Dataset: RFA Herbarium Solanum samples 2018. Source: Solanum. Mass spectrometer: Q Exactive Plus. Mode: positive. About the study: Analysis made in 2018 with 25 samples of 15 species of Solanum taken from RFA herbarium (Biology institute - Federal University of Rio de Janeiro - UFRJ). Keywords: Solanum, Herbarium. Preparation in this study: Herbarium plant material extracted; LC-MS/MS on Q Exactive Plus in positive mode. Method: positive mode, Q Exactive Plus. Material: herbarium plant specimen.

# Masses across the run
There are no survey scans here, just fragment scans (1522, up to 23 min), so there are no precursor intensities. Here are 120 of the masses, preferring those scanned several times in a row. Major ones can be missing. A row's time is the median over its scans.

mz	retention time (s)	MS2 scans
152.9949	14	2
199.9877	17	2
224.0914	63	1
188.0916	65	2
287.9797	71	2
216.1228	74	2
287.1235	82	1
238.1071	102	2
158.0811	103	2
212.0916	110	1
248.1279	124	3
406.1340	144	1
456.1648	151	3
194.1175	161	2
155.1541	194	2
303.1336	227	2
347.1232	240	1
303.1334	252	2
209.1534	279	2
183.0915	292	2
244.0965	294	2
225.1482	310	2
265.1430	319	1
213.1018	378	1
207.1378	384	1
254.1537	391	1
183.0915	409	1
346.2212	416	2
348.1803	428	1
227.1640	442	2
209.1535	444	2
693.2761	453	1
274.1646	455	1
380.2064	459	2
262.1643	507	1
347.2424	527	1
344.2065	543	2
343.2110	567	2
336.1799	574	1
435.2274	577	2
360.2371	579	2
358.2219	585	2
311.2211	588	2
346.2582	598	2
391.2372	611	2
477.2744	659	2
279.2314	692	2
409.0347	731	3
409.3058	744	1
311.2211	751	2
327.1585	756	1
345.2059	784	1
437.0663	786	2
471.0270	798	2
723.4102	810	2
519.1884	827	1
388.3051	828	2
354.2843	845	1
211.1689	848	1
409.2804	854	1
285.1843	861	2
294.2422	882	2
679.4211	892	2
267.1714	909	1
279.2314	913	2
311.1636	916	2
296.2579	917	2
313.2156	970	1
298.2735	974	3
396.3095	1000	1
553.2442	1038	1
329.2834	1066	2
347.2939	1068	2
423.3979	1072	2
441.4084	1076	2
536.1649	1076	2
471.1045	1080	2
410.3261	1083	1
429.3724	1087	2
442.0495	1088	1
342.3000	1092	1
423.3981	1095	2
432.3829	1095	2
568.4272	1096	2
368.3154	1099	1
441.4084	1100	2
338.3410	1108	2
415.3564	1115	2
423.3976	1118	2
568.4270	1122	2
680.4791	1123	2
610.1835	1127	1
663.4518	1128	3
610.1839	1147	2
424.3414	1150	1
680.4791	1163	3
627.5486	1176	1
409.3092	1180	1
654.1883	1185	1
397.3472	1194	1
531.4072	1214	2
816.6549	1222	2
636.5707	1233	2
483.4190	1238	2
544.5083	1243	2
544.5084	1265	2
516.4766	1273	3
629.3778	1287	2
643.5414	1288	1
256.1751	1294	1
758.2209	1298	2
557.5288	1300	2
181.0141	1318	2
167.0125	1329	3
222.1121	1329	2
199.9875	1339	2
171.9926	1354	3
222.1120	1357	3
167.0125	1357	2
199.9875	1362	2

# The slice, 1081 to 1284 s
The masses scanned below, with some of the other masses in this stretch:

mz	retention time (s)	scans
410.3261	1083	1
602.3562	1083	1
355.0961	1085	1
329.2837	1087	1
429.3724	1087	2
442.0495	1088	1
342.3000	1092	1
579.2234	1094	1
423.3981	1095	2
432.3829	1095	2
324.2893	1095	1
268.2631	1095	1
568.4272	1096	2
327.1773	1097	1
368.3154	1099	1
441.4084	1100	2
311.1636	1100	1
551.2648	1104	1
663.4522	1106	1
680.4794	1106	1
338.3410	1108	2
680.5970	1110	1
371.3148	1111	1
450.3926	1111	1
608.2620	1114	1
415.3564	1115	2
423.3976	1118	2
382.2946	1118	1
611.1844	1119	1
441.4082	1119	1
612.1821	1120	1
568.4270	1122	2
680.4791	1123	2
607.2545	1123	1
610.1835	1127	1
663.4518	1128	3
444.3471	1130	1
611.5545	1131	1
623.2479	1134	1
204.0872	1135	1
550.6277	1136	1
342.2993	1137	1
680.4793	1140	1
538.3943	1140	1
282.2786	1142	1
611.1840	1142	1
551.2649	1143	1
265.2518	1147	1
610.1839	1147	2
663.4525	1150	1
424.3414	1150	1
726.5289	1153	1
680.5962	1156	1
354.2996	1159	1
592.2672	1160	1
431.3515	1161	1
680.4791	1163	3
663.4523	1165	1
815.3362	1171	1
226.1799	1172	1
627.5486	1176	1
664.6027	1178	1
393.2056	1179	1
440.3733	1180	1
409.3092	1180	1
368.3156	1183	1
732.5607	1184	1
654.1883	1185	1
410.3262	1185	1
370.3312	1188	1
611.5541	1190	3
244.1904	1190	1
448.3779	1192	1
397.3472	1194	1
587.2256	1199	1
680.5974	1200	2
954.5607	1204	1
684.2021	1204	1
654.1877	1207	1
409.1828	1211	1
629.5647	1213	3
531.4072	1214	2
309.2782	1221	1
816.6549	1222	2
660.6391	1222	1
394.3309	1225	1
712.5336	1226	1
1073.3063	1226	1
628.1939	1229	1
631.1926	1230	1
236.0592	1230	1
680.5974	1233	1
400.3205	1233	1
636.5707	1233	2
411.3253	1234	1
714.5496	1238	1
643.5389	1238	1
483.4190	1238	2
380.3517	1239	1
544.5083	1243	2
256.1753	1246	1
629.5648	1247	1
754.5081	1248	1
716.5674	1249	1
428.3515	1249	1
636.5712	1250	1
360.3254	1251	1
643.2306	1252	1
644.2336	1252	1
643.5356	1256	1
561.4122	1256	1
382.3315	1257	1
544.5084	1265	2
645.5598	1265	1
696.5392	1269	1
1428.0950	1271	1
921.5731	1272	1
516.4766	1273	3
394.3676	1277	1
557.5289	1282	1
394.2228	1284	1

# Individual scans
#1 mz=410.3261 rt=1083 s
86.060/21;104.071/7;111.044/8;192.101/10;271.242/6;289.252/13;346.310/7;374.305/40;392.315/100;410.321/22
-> Composition C24H44NO4+; not identified further.
Peak assignments: m/z 86.060 C4H8NO+; m/z 104.071 C4H10NO2+; m/z 111.044 C6H7O2+; m/z 192.101 C11H14NO2+; m/z 289.252 C20H33O+; m/z 346.310 C23H40NO+ (CH2O2 + H2O lost); m/z 374.305 C24H40NO2+ (2 H2O lost); m/z 392.315 C24H42NO3+ (H2O lost); m/z 410.321 C24H44NO4+ (precursor)

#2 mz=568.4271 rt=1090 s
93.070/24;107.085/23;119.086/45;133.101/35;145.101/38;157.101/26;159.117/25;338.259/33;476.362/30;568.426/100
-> Small ions: 159.117 C12H15+, 157.101 C12H13+, 145.101 C11H13+, 133.101 C10H13+, 119.086 C9H11+, 107.085 C8H11+. Ranked ion formulas (unconfirmed): C36H59NO2P+, score 0.13. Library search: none.

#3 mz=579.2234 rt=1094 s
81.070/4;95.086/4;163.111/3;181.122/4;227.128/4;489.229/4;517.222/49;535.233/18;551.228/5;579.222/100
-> Precursor loses CO to 551.228. Small ions: 163.111 C11H15O+, 95.086 C7H11+. No confident formula. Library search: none.

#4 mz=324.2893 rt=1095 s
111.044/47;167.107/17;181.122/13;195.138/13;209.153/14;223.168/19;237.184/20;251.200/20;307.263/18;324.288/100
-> Likely formula C20H34O2 ([M+NH4]+, ion C20H38NO2+).
Peak assignments: m/z 111.044 C6H7O2+; m/z 167.107 C10H15O2+; m/z 181.122 C11H17O2+; m/z 195.138 C12H19O2+; m/z 209.153 C13H21O2+; m/z 223.168 C14H23O2+; m/z 237.184 C15H25O2+ (C5H13N lost); m/z 251.200 C16H27O2+ (C4H11N lost); m/z 307.263 C20H35O2+ (NH3 lost); m/z 324.288 C20H38NO2+ (precursor)

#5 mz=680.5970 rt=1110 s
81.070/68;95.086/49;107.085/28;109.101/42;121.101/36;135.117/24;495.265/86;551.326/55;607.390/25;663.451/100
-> Small ions: 135.117 C10H15+, 121.101 C9H13+, 109.101 C8H13+, 107.085 C8H11+, 95.086 C7H11+, 81.070 C6H9+. No confident formula. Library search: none.

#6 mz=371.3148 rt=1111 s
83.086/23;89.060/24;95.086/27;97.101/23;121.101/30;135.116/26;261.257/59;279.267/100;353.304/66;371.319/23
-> Composition C22H43O4+; not identified further. Likely class: Glycerolipids.
Peak assignments: m/z 83.086 C6H11+; m/z 95.086 C7H11+; m/z 97.101 C7H13+; m/z 121.101 C9H13+; m/z 135.116 C10H15+; m/z 261.257 C19H33+; m/z 279.267 C19H35O+ (C3H8O3 lost); m/z 353.304 C22H41O3+ (H2O lost); m/z 371.319 C22H43O4+ (precursor)

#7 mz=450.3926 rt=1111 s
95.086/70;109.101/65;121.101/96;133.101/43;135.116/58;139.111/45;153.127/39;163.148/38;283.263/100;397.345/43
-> Ranked ion formulas (unconfirmed): C28H52NO3+, score 0.86. If C28H52NO3+: fragment formulas: 397.345 C28H45O+, 283.263 C18H35O2+, 163.148 C12H19+, 153.127 C10H17O+, 139.111 C9H15O+, 135.116 C10H15+, 133.101 C10H13+, 121.101 C9H13+, 109.101 C8H13+, 95.086 C7H11+. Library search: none.

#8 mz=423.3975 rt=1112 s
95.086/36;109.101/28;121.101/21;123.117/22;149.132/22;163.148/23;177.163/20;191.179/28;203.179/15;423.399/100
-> Composition C31H51+; not identified further.
Peak assignments: m/z 95.086 C7H11+; m/z 109.101 C8H13+; m/z 121.101 C9H13+; m/z 123.117 C9H15+; m/z 149.132 C11H17+; m/z 163.148 C12H19+; m/z 177.163 C13H21+; m/z 191.179 C14H23+; m/z 203.179 C15H23+; m/z 423.399 C31H51+ (precursor)

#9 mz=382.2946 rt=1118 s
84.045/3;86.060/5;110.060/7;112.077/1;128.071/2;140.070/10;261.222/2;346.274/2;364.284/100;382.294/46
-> Composition C22H40NO4+; not identified further.
Peak assignments: m/z 86.060 C4H8NO+; m/z 110.060 C6H8NO+; m/z 140.070 C7H10NO2+; m/z 364.284 C22H38NO3+ (H2O lost); m/z 382.294 C22H40NO4+ (precursor)

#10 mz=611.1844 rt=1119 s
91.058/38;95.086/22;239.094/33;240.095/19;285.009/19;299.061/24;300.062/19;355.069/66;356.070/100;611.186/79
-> Small ions: 95.086 C7H11+. No confident formula. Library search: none.

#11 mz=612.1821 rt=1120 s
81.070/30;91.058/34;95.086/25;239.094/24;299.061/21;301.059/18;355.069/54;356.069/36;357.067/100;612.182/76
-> Small ions: 95.086 C7H11+, 81.070 C6H9+. No confident formula. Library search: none.

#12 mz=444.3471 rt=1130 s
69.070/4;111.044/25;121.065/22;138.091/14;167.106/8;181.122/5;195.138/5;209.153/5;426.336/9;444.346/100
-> Tentative composition C28H46NO3+.
Peak assignments: m/z 69.070 C5H9+; m/z 111.044 C6H7O2+; m/z 121.065 C8H9O+; m/z 138.091 C8H12NO+; m/z 167.106 C10H15O2+; m/z 181.122 C11H17O2+; m/z 195.138 C12H19O2+; m/z 209.153 C13H21O2+; m/z 426.336 C28H44NO2+ (H2O lost); m/z 444.346 C28H46NO3+ (precursor)

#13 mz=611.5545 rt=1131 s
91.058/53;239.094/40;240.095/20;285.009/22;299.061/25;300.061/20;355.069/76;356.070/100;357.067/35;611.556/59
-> No confident formula. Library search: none.

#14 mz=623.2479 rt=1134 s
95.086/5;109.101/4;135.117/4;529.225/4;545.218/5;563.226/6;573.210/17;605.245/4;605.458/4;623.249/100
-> Precursor loses C2H4O2 to 563.226. Small ions: 135.117 C10H15+, 109.101 C8H13+, 95.086 C7H11+. No confident formula. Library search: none.

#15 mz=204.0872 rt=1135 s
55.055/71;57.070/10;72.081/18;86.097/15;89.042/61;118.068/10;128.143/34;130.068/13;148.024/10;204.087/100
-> Composition C9H18NS2+; not identified further.
Peak assignments: m/z 55.055 C4H7+; m/z 57.070 C4H9+; m/z 72.081 C4H10N+; m/z 86.097 C5H12N+; m/z 89.042 C4H9S+; m/z 118.068 C5H12NS+ (C4H6S lost); m/z 128.143 C8H18N+ (CS2 lost); m/z 130.068 C6H12NS+ (C3H6S lost); m/z 148.024 C5H10NS2+ (C4H8 lost); m/z 204.087 C9H18NS2+ (precursor)

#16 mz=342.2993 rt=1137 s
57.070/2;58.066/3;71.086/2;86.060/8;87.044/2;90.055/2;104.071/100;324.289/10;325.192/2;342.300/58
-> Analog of Thr-C16:0 (CCCCCCCCCCCCCCCC(=O)NC(C(=O)O)C(C)O); mass difference -15.9949, -O. (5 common, 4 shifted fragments) Ion C20H40NO3+, neutral C20H39NO3. Likely change: one oxygen fewer (a deoxy form). Treat the relationship as a lead only.
Peak assignments: m/z 57.070 C4H9+; m/z 58.066 C3H8N+; m/z 71.086 C5H11+; m/z 86.060 C4H8NO+; m/z 104.071 C4H10NO2+; m/z 324.289 C20H38NO2+ (H2O lost); m/z 342.300 C20H40NO3+ (precursor)

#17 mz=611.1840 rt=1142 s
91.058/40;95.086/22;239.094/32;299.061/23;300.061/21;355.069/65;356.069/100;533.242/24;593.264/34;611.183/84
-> Small ions: 95.086 C7H11+. No confident formula. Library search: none.

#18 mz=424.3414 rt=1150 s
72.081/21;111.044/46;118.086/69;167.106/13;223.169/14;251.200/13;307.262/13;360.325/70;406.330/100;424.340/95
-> Composition C25H46NO4+; not identified further. Likely class: Carboxylic acids and derivatives.
Peak assignments: m/z 72.081 C4H10N+; m/z 111.044 C6H7O2+; m/z 118.086 C5H12NO2+; m/z 167.106 C10H15O2+; m/z 223.169 C14H23O2+; m/z 251.200 C16H27O2+; m/z 307.262 C20H35O2+; m/z 360.325 C24H42NO+ (CH2O2 + H2O lost); m/z 406.330 C25H44NO3+ (H2O lost); m/z 424.340 C25H46NO4+ (precursor)

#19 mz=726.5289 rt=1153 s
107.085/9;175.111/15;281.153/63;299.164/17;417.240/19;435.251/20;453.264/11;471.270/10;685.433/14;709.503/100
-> Tentative composition C44H72NO7+.
Peak assignments: m/z 107.085 C8H11+; m/z 175.111 C12H15O+; m/z 281.153 C19H21O2+; m/z 299.164 C19H23O3+; m/z 453.264 C28H37O5+; m/z 709.503 C44H69O7+ (NH3 lost)

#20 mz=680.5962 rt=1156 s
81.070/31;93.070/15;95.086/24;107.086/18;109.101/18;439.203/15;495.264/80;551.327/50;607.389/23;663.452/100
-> Small ions: 109.101 C8H13+, 107.086 C8H11+, 95.086 C7H11+, 93.070 C7H9+. No confident formula. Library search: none.

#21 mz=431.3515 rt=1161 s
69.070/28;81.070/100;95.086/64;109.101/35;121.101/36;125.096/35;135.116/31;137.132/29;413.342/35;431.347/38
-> Composition C28H47O3+; not identified further.
Peak assignments: m/z 69.070 C5H9+; m/z 81.070 C6H9+; m/z 95.086 C7H11+; m/z 109.101 C8H13+; m/z 121.101 C9H13+; m/z 125.096 C8H13O+; m/z 135.116 C10H15+; m/z 137.132 C10H17+; m/z 431.347 C28H47O3+ (precursor)

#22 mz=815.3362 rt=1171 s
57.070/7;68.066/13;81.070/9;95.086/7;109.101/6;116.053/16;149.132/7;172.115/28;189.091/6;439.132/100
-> Small ions: 149.132 C11H17+, 109.101 C8H13+, 95.086 C7H11+, 81.070 C6H9+. No confident formula. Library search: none.

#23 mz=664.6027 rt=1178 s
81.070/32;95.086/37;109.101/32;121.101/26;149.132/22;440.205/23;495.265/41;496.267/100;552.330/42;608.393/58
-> Small ions: 149.132 C11H17+, 121.101 C9H13+, 109.101 C8H13+, 95.086 C7H11+. No confident formula. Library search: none.

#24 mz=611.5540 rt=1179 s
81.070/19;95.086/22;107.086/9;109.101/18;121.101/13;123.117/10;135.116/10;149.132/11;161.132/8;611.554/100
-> Ranked ion formulas (unconfirmed): C45H71+, score 0.67. If C45H71+: fragments: 161.132 C12H17+, 149.132 C11H17+, 135.116 C10H15+, 123.117 C9H15+, 121.101 C9H13+, 109.101 C8H13+, 107.086 C8H11+, 95.086 C7H11+, 81.070 C6H9+. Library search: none.

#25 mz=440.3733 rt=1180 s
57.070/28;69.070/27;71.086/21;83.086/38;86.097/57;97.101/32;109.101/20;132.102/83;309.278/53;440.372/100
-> Tentative composition C26H50NO4+.
Peak assignments: m/z 57.070 C4H9+; m/z 69.070 C5H9+; m/z 71.086 C5H11+; m/z 83.086 C6H11+; m/z 86.097 C5H12N+; m/z 97.101 C7H13+; m/z 109.101 C8H13+; m/z 132.102 C6H14NO2+; m/z 309.278 C20H37O2+; m/z 440.372 C26H50NO4+ (precursor)

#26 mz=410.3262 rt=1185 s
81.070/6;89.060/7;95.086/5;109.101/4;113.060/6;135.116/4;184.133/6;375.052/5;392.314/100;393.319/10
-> Small ions: 113.060 C6H9O2+, 95.086 C7H11+, 89.060 C4H9O2+. No confident formula. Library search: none.

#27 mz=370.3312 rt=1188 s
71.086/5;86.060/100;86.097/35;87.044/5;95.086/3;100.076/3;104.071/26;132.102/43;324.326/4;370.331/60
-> Likely formula C22H43NO3 ([M+H]+, ion C22H44NO3+).
Ranked candidates for C22H43NO3 [M+H]+: N-Stearoyl GABA, CCCCCCCCCCCCCCCCCC(=O)NCCCC(=O)O (0.24); other (0.76)
Peak assignments: m/z 71.086 C5H11+; m/z 86.060 C4H8NO+; m/z 86.097 C5H12N+; m/z 87.044 C4H7O2+; m/z 104.071 C4H10NO2+; m/z 132.102 C6H14NO2+; m/z 324.326 C21H42NO+ (CH2O2 lost); m/z 370.331 C22H44NO3+ (precursor)

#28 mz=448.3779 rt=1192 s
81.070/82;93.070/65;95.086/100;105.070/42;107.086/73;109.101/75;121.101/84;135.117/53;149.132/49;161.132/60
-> Likely formula C28H46O3 ([M+NH4]+, ion C28H50NO3+).
Peak assignments: m/z 81.070 C6H9+; m/z 93.070 C7H9+; m/z 95.086 C7H11+; m/z 105.070 C8H9+; m/z 107.086 C8H11+; m/z 109.101 C8H13+; m/z 121.101 C9H13+; m/z 135.117 C10H15+; m/z 149.132 C11H17+; m/z 161.132 C12H17+

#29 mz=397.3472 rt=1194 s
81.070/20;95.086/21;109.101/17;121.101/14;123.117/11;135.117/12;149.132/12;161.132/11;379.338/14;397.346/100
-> Precursor loses H2O to 379.338. Small ions: 161.132 C12H17+, 149.132 C11H17+, 135.117 C10H15+, 123.117 C9H15+, 121.101 C9H13+, 109.101 C8H13+, 95.086 C7H11+. No confident formula. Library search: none.

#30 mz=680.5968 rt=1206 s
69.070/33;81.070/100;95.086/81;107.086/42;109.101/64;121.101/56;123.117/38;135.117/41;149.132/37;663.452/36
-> Likely formula C45H74O3 ([M+NH4]+, ion C45H78NO3+).
Peak assignments: m/z 69.070 C5H9+; m/z 81.070 C6H9+; m/z 95.086 C7H11+; m/z 107.086 C8H11+; m/z 109.101 C8H13+; m/z 121.101 C9H13+; m/z 123.117 C9H15+; m/z 135.117 C10H15+; m/z 149.132 C11H17+

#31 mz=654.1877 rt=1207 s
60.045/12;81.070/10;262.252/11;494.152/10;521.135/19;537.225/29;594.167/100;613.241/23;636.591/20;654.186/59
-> Precursor loses C2H4O2 to 594.167. No confident formula. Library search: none.

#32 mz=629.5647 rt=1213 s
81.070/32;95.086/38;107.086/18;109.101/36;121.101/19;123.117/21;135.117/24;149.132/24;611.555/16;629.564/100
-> Precursor loses H2O to 611.555. Small ions: 149.132 C11H17+, 135.117 C10H15+, 123.117 C9H15+, 121.101 C9H13+, 109.101 C8H13+, 107.086 C8H11+, 95.086 C7H11+. No confident formula. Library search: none.

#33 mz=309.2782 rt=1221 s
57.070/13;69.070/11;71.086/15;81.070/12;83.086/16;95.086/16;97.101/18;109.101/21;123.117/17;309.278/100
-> Composition C20H37O2+; not identified further. Likely class: Fatty Acyls.
Peak assignments: m/z 57.070 C4H9+; m/z 69.070 C5H9+; m/z 71.086 C5H11+; m/z 81.070 C6H9+; m/z 83.086 C6H11+; m/z 95.086 C7H11+; m/z 97.101 C7H13+; m/z 109.101 C8H13+; m/z 123.117 C9H15+; m/z 309.278 C20H37O2+ (precursor)

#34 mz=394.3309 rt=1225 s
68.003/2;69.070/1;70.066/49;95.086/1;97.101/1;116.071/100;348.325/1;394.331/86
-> Likely formula C24H43NO3 ([M+H]+, ion C24H44NO3+). Likely class: Carboxylic acids and derivatives.
Peak assignments: m/z 70.066 C4H8N+; m/z 116.071 C5H10NO2+; m/z 394.331 C24H44NO3+ (precursor)

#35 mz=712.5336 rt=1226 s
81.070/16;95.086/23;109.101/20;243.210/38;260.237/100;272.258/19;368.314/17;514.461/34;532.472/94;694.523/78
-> Tentatively the lipid HexCer 34:3;O3 (C40H73NO9, [M+H]+).
Peak assignments: m/z 81.070 C6H9+; m/z 95.086 C7H11+; m/z 109.101 C8H13+; m/z 243.210 C18H27+; m/z 260.237 C18H30N+; m/z 272.258 C16H34NO2+; m/z 514.461 C34H60NO2+; m/z 532.472 C34H62NO3+; m/z 694.523 C40H72NO8+ (H2O lost)

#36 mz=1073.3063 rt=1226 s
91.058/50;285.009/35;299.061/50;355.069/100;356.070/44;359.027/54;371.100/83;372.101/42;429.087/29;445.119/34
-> Reads as siloxane background ion.

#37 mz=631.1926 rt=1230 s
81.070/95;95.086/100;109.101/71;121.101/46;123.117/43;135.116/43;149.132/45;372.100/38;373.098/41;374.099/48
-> Small ions: 149.132 C11H17+, 135.116 C10H15+, 123.117 C9H15+, 121.101 C9H13+, 109.101 C8H13+, 95.086 C7H11+, 81.070 C6H9+. No confident formula. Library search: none.

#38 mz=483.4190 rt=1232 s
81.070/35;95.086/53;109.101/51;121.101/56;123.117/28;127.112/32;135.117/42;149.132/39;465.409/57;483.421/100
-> Composition C33H55O2+; not identified further.
Peak assignments: m/z 81.070 C6H9+; m/z 95.086 C7H11+; m/z 109.101 C8H13+; m/z 121.101 C9H13+; m/z 123.117 C9H15+; m/z 127.112 C8H15O+; m/z 135.117 C10H15+; m/z 149.132 C11H17+; m/z 465.409 C33H53O+ (H2O lost); m/z 483.421 C33H55O2+ (precursor)

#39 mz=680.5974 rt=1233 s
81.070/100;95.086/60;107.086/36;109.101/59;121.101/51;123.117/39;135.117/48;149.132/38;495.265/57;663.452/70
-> Tentative composition C45H78NO3+. This scan alone may not settle the call.
Peak assignments: m/z 81.070 C6H9+; m/z 95.086 C7H11+; m/z 107.086 C8H11+; m/z 109.101 C8H13+; m/z 121.101 C9H13+; m/z 123.117 C9H15+; m/z 135.117 C10H15+; m/z 149.132 C11H17+

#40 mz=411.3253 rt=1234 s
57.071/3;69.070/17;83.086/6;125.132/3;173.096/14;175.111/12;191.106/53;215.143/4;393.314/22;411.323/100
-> Composition C28H43O2+; not identified further. Likely class: Steroids and steroid derivatives.
Ranked candidates: C=C(CCC(C)C1CCC2C3=C(CCC21C)C1(C)CCC(O)CC1=CC3=O)C(C)C as [M+H]+ (in silico) (0.10); Ergosterol peroxide, CC(C)C(C)C=CC(C)C1CCC2C1(C)CCC1C23C=CC2(CC(O)CCC12C)OO3 as [M+H-H2O]+ (0.04); other (0.86)
Peak assignments: m/z 57.071 C4H9+; m/z 69.070 C5H9+; m/z 83.086 C6H11+; m/z 125.132 C9H17+; m/z 173.096 C12H13O+; m/z 175.111 C12H15O+; m/z 191.106 C12H15O2+; m/z 215.143 C15H19O+; m/z 393.314 C28H41O+ (H2O lost); m/z 411.323 C28H43O2+ (precursor)

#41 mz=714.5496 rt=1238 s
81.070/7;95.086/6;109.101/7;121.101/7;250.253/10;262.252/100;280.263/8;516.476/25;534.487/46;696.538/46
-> Likely formula C40H75NO9 ([M+H]+, ion C40H76NO9+). Likely class: Sphingolipids.
Peak assignments: m/z 81.070 C6H9+; m/z 95.086 C7H11+; m/z 109.101 C8H13+; m/z 121.101 C9H13+; m/z 250.253 C17H32N+; m/z 262.252 C18H32N+; m/z 280.263 C18H34NO+; m/z 516.476 C34H62NO2+; m/z 534.487 C34H64NO3+

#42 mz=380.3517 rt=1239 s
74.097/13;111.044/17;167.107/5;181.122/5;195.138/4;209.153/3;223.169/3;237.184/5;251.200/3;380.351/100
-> Tentative composition C24H46NO2+.
Peak assignments: m/z 111.044 C6H7O2+; m/z 167.107 C10H15O2+; m/z 181.122 C11H17O2+; m/z 195.138 C12H19O2+; m/z 209.153 C13H21O2+; m/z 223.169 C14H23O2+; m/z 237.184 C15H25O2+; m/z 251.200 C16H27O2+; m/z 380.351 C24H46NO2+ (precursor)

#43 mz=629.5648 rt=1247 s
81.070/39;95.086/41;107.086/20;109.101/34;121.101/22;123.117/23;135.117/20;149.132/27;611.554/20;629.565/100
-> Best formula C45H72O as [M+H]+; not identified further.
Peak assignments: m/z 81.070 C6H9+; m/z 95.086 C7H11+; m/z 107.086 C8H11+; m/z 109.101 C8H13+; m/z 121.101 C9H13+; m/z 123.117 C9H15+; m/z 135.117 C10H15+; m/z 149.132 C11H17+; m/z 611.554 C45H71+ (H2O lost); m/z 629.565 C45H73O+ (precursor)

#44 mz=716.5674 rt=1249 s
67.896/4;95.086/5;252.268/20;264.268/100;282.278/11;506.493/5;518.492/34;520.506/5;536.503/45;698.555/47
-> Lipid HexCer 34:1;O3 (C40H77NO9, [M+H]+), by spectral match. Compound class: hexosylceramide.
Peak assignments: m/z 252.268 C17H34N+; m/z 264.268 C18H34N+; m/z 282.278 C18H36NO+; m/z 506.493 C33H64NO2+; m/z 518.492 C34H64NO2+; m/z 536.503 C34H66NO3+

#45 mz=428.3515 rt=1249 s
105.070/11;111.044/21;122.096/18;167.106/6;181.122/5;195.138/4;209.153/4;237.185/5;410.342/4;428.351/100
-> Likely formula C28H45NO2 ([M+H]+, ion C28H46NO2+).
Peak assignments: m/z 105.070 C8H9+; m/z 111.044 C6H7O2+; m/z 122.096 C8H12N+; m/z 167.106 C10H15O2+; m/z 181.122 C11H17O2+; m/z 195.138 C12H19O2+; m/z 209.153 C13H21O2+; m/z 237.185 C15H25O2+; m/z 410.342 C28H44NO+ (H2O lost); m/z 428.351 C28H46NO2+ (precursor)

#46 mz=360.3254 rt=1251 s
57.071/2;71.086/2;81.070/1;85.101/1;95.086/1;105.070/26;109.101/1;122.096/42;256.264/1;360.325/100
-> Likely formula C24H41NO ([M+H]+, ion C24H42NO+). Likely class: Fatty Acyls.
Peak assignments: m/z 57.071 C4H9+; m/z 71.086 C5H11+; m/z 105.070 C8H9+; m/z 122.096 C8H12N+; m/z 360.325 C24H42NO+ (precursor)

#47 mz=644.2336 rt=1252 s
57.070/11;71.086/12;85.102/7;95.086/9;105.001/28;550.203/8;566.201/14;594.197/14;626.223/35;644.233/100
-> Precursor loses H2O to 626.223. Ranked ion formulas (unconfirmed): C33H42NO8S2+, score 0.62. If C33H42NO8S2+: assigned ions: 626.223 C33H40NO7S2+, 594.197 C32H36NO6S2+, 566.201 C31H36NO5S2+, 105.001 C3H5O2S+, 95.086 C7H11+, 85.102 C6H13+, 71.086 C5H11+, 57.070 C4H9+. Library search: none.

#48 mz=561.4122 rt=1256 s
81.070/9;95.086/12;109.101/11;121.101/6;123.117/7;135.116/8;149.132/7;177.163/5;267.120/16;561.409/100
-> Small ions: 149.132 C11H17+, 135.116 C10H15+, 123.117 C9H15+, 121.101 C9H13+, 109.101 C8H13+, 95.086 C7H11+, 81.070 C6H9+. No confident formula. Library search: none.

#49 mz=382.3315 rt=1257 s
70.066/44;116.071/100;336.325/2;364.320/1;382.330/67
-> Tentatively N-Stearoyl proline, CCCCCCCCCCCCCCCCCC(=O)N1CCCC1C(=O)O or a related isomer (C23H43NO3, [M+H]+). Likely class: Carboxylic acids and derivatives.
Peak assignments: m/z 70.066 C4H8N+; m/z 116.071 C5H10NO2+; m/z 382.330 C23H44NO3+ (precursor)

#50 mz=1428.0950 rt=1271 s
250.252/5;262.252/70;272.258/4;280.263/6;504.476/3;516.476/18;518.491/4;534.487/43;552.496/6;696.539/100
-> Composition C80H151N2O18+; not identified further. This ion alone may not settle the call. Some main peaks are unassigned, so the spectrum may be mixed.

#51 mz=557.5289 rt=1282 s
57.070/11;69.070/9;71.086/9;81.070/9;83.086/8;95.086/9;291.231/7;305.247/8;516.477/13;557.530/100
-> Small ions: 95.086 C7H11+, 81.070 C6H9+. No confident formula. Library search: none.

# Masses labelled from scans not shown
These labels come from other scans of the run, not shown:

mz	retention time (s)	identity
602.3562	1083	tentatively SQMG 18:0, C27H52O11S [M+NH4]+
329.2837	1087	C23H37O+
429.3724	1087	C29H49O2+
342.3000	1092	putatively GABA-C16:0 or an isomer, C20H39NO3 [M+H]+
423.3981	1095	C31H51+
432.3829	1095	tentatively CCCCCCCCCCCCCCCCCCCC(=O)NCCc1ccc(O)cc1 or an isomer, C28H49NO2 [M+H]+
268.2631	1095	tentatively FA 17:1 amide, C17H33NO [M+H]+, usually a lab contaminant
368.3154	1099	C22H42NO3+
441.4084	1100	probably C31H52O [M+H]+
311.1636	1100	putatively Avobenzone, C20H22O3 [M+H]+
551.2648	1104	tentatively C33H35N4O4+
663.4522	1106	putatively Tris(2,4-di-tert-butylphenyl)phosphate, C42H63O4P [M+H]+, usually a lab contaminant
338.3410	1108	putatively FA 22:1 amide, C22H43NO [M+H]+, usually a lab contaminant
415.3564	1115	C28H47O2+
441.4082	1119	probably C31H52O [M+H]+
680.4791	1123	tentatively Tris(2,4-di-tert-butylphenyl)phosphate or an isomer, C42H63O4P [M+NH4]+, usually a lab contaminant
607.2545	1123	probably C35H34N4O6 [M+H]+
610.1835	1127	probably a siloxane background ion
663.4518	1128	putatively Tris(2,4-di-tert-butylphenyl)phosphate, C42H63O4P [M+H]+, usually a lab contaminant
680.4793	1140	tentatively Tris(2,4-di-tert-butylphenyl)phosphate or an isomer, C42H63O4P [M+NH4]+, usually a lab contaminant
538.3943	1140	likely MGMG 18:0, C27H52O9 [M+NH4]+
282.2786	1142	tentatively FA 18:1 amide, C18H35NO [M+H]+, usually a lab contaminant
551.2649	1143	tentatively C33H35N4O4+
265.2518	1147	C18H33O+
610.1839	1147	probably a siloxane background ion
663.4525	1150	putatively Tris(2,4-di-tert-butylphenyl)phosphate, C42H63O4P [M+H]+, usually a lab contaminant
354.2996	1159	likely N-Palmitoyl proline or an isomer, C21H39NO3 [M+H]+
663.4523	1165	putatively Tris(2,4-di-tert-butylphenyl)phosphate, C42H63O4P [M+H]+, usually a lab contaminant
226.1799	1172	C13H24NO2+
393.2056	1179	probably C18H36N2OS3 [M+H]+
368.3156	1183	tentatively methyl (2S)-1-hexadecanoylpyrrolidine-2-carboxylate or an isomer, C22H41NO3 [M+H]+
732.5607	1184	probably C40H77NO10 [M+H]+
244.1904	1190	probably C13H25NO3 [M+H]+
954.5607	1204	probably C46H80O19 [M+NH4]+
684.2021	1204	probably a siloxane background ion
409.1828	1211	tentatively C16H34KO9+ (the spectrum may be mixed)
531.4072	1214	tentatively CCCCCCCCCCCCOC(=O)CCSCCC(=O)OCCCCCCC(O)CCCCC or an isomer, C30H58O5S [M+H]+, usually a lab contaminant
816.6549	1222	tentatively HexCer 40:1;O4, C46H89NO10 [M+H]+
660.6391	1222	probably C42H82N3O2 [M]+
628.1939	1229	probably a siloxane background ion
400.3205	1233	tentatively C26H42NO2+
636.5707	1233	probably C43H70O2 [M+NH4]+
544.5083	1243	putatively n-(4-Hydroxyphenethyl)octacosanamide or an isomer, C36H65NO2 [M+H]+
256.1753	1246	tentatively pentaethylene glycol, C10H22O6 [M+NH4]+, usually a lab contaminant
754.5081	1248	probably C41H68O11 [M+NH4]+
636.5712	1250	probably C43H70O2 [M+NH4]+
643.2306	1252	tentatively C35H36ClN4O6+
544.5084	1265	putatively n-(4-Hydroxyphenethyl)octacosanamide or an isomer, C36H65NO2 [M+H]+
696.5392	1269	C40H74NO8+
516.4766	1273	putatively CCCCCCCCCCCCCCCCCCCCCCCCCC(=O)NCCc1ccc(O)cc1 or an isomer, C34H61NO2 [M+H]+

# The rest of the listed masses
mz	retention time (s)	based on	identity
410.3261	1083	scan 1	C24H44NO4+
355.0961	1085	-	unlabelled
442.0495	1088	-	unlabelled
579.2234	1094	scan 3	unlabelled
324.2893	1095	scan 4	probably C20H34O2 [M+NH4]+
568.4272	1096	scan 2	unlabelled
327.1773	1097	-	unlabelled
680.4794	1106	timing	probably [M+NH4]+ of the molecule that gives 663.4522 (putatively Tris(2,4-di-tert-butylphenyl)phosphate), usually a lab contaminant
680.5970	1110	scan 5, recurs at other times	unlabelled (perhaps background, or a peak's tail)
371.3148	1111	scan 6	C22H43O4+
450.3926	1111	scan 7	unlabelled
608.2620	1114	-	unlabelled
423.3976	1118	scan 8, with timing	probably [M+H-H2O]+ of the molecule that gives 441.4082 (C31H52O)
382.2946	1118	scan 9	C22H40NO4+
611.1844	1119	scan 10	unlabelled
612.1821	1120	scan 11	unlabelled
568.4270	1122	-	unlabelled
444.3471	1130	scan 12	tentatively C28H46NO3+
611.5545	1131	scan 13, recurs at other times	unlabelled (perhaps background, or a peak's tail)
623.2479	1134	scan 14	unlabelled
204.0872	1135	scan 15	C9H18NS2+
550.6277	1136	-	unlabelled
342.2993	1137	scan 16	C20H40NO3+
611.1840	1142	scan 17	unlabelled
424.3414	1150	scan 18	C25H46NO4+
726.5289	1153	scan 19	tentatively C44H72NO7+
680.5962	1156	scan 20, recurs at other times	unlabelled (perhaps background, or a peak's tail)
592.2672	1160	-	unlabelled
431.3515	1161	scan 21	C28H47O3+
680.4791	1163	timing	probably [M+NH4]+ of the molecule that gives 663.4523 (putatively Tris(2,4-di-tert-butylphenyl)phosphate), usually a lab contaminant
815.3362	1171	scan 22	unlabelled
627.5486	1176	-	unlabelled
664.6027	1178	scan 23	unlabelled
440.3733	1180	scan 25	tentatively C26H50NO4+
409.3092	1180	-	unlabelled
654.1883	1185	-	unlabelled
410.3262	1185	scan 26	unlabelled
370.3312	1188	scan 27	probably C22H43NO3 [M+H]+
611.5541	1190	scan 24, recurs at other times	unlabelled (perhaps background, or a peak's tail)
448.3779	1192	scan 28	probably C28H46O3 [M+NH4]+
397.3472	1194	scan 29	unlabelled
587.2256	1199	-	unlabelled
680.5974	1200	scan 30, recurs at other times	probably C45H74O3 [M+NH4]+ (perhaps background, or a peak's tail)
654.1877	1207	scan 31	unlabelled
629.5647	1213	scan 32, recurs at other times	unlabelled (perhaps background, or a peak's tail)
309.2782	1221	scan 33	C20H37O2+
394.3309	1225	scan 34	probably C24H43NO3 [M+H]+
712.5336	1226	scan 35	tentatively HexCer 34:3;O3, C40H73NO9 [M+H]+
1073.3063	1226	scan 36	probably a siloxane background ion
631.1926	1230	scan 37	unlabelled
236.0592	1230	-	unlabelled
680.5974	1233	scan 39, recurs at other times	tentatively C45H78NO3+ (perhaps background, or a peak's tail)
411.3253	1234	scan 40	C28H43O2+
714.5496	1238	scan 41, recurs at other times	probably C40H75NO9 [M+H]+ (perhaps background, or a peak's tail)
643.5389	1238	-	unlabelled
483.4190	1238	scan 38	C33H55O2+
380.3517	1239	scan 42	tentatively C24H46NO2+
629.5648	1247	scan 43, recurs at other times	probably C45H72O [M+H]+ (perhaps background, or a peak's tail)
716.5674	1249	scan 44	putatively HexCer 34:1;O3, C40H77NO9 [M+H]+
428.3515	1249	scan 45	probably C28H45NO2 [M+H]+
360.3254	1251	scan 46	probably C24H41NO [M+H]+
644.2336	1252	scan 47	unlabelled
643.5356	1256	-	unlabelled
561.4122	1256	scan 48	unlabelled
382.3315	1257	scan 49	tentatively N-Stearoyl proline or an isomer, C23H43NO3 [M+H]+
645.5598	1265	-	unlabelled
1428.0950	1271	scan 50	probably C80H151N2O18+ (the spectrum may be mixed)
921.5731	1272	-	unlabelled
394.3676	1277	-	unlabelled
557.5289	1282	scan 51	unlabelled
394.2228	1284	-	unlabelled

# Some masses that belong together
- At 1106 s, 2 masses probably come from one molecule, putatively Tris(2,4-di-tert-butylphenyl)phosphate (C42H63O4P), usually a lab contaminant: 663.4522 [M+H]+ and 680.4794 [M+NH4]+.
- At 1119 s, 2 masses probably come from one molecule, C31H52O: 441.4082 [M+H]+ and 423.3976 [M+H-H2O]+.
- At 1165 s, 2 masses probably come from one molecule, putatively Tris(2,4-di-tert-butylphenyl)phosphate (C42H63O4P), usually a lab contaminant: 663.4523 [M+H]+ and 680.4791 [M+NH4]+.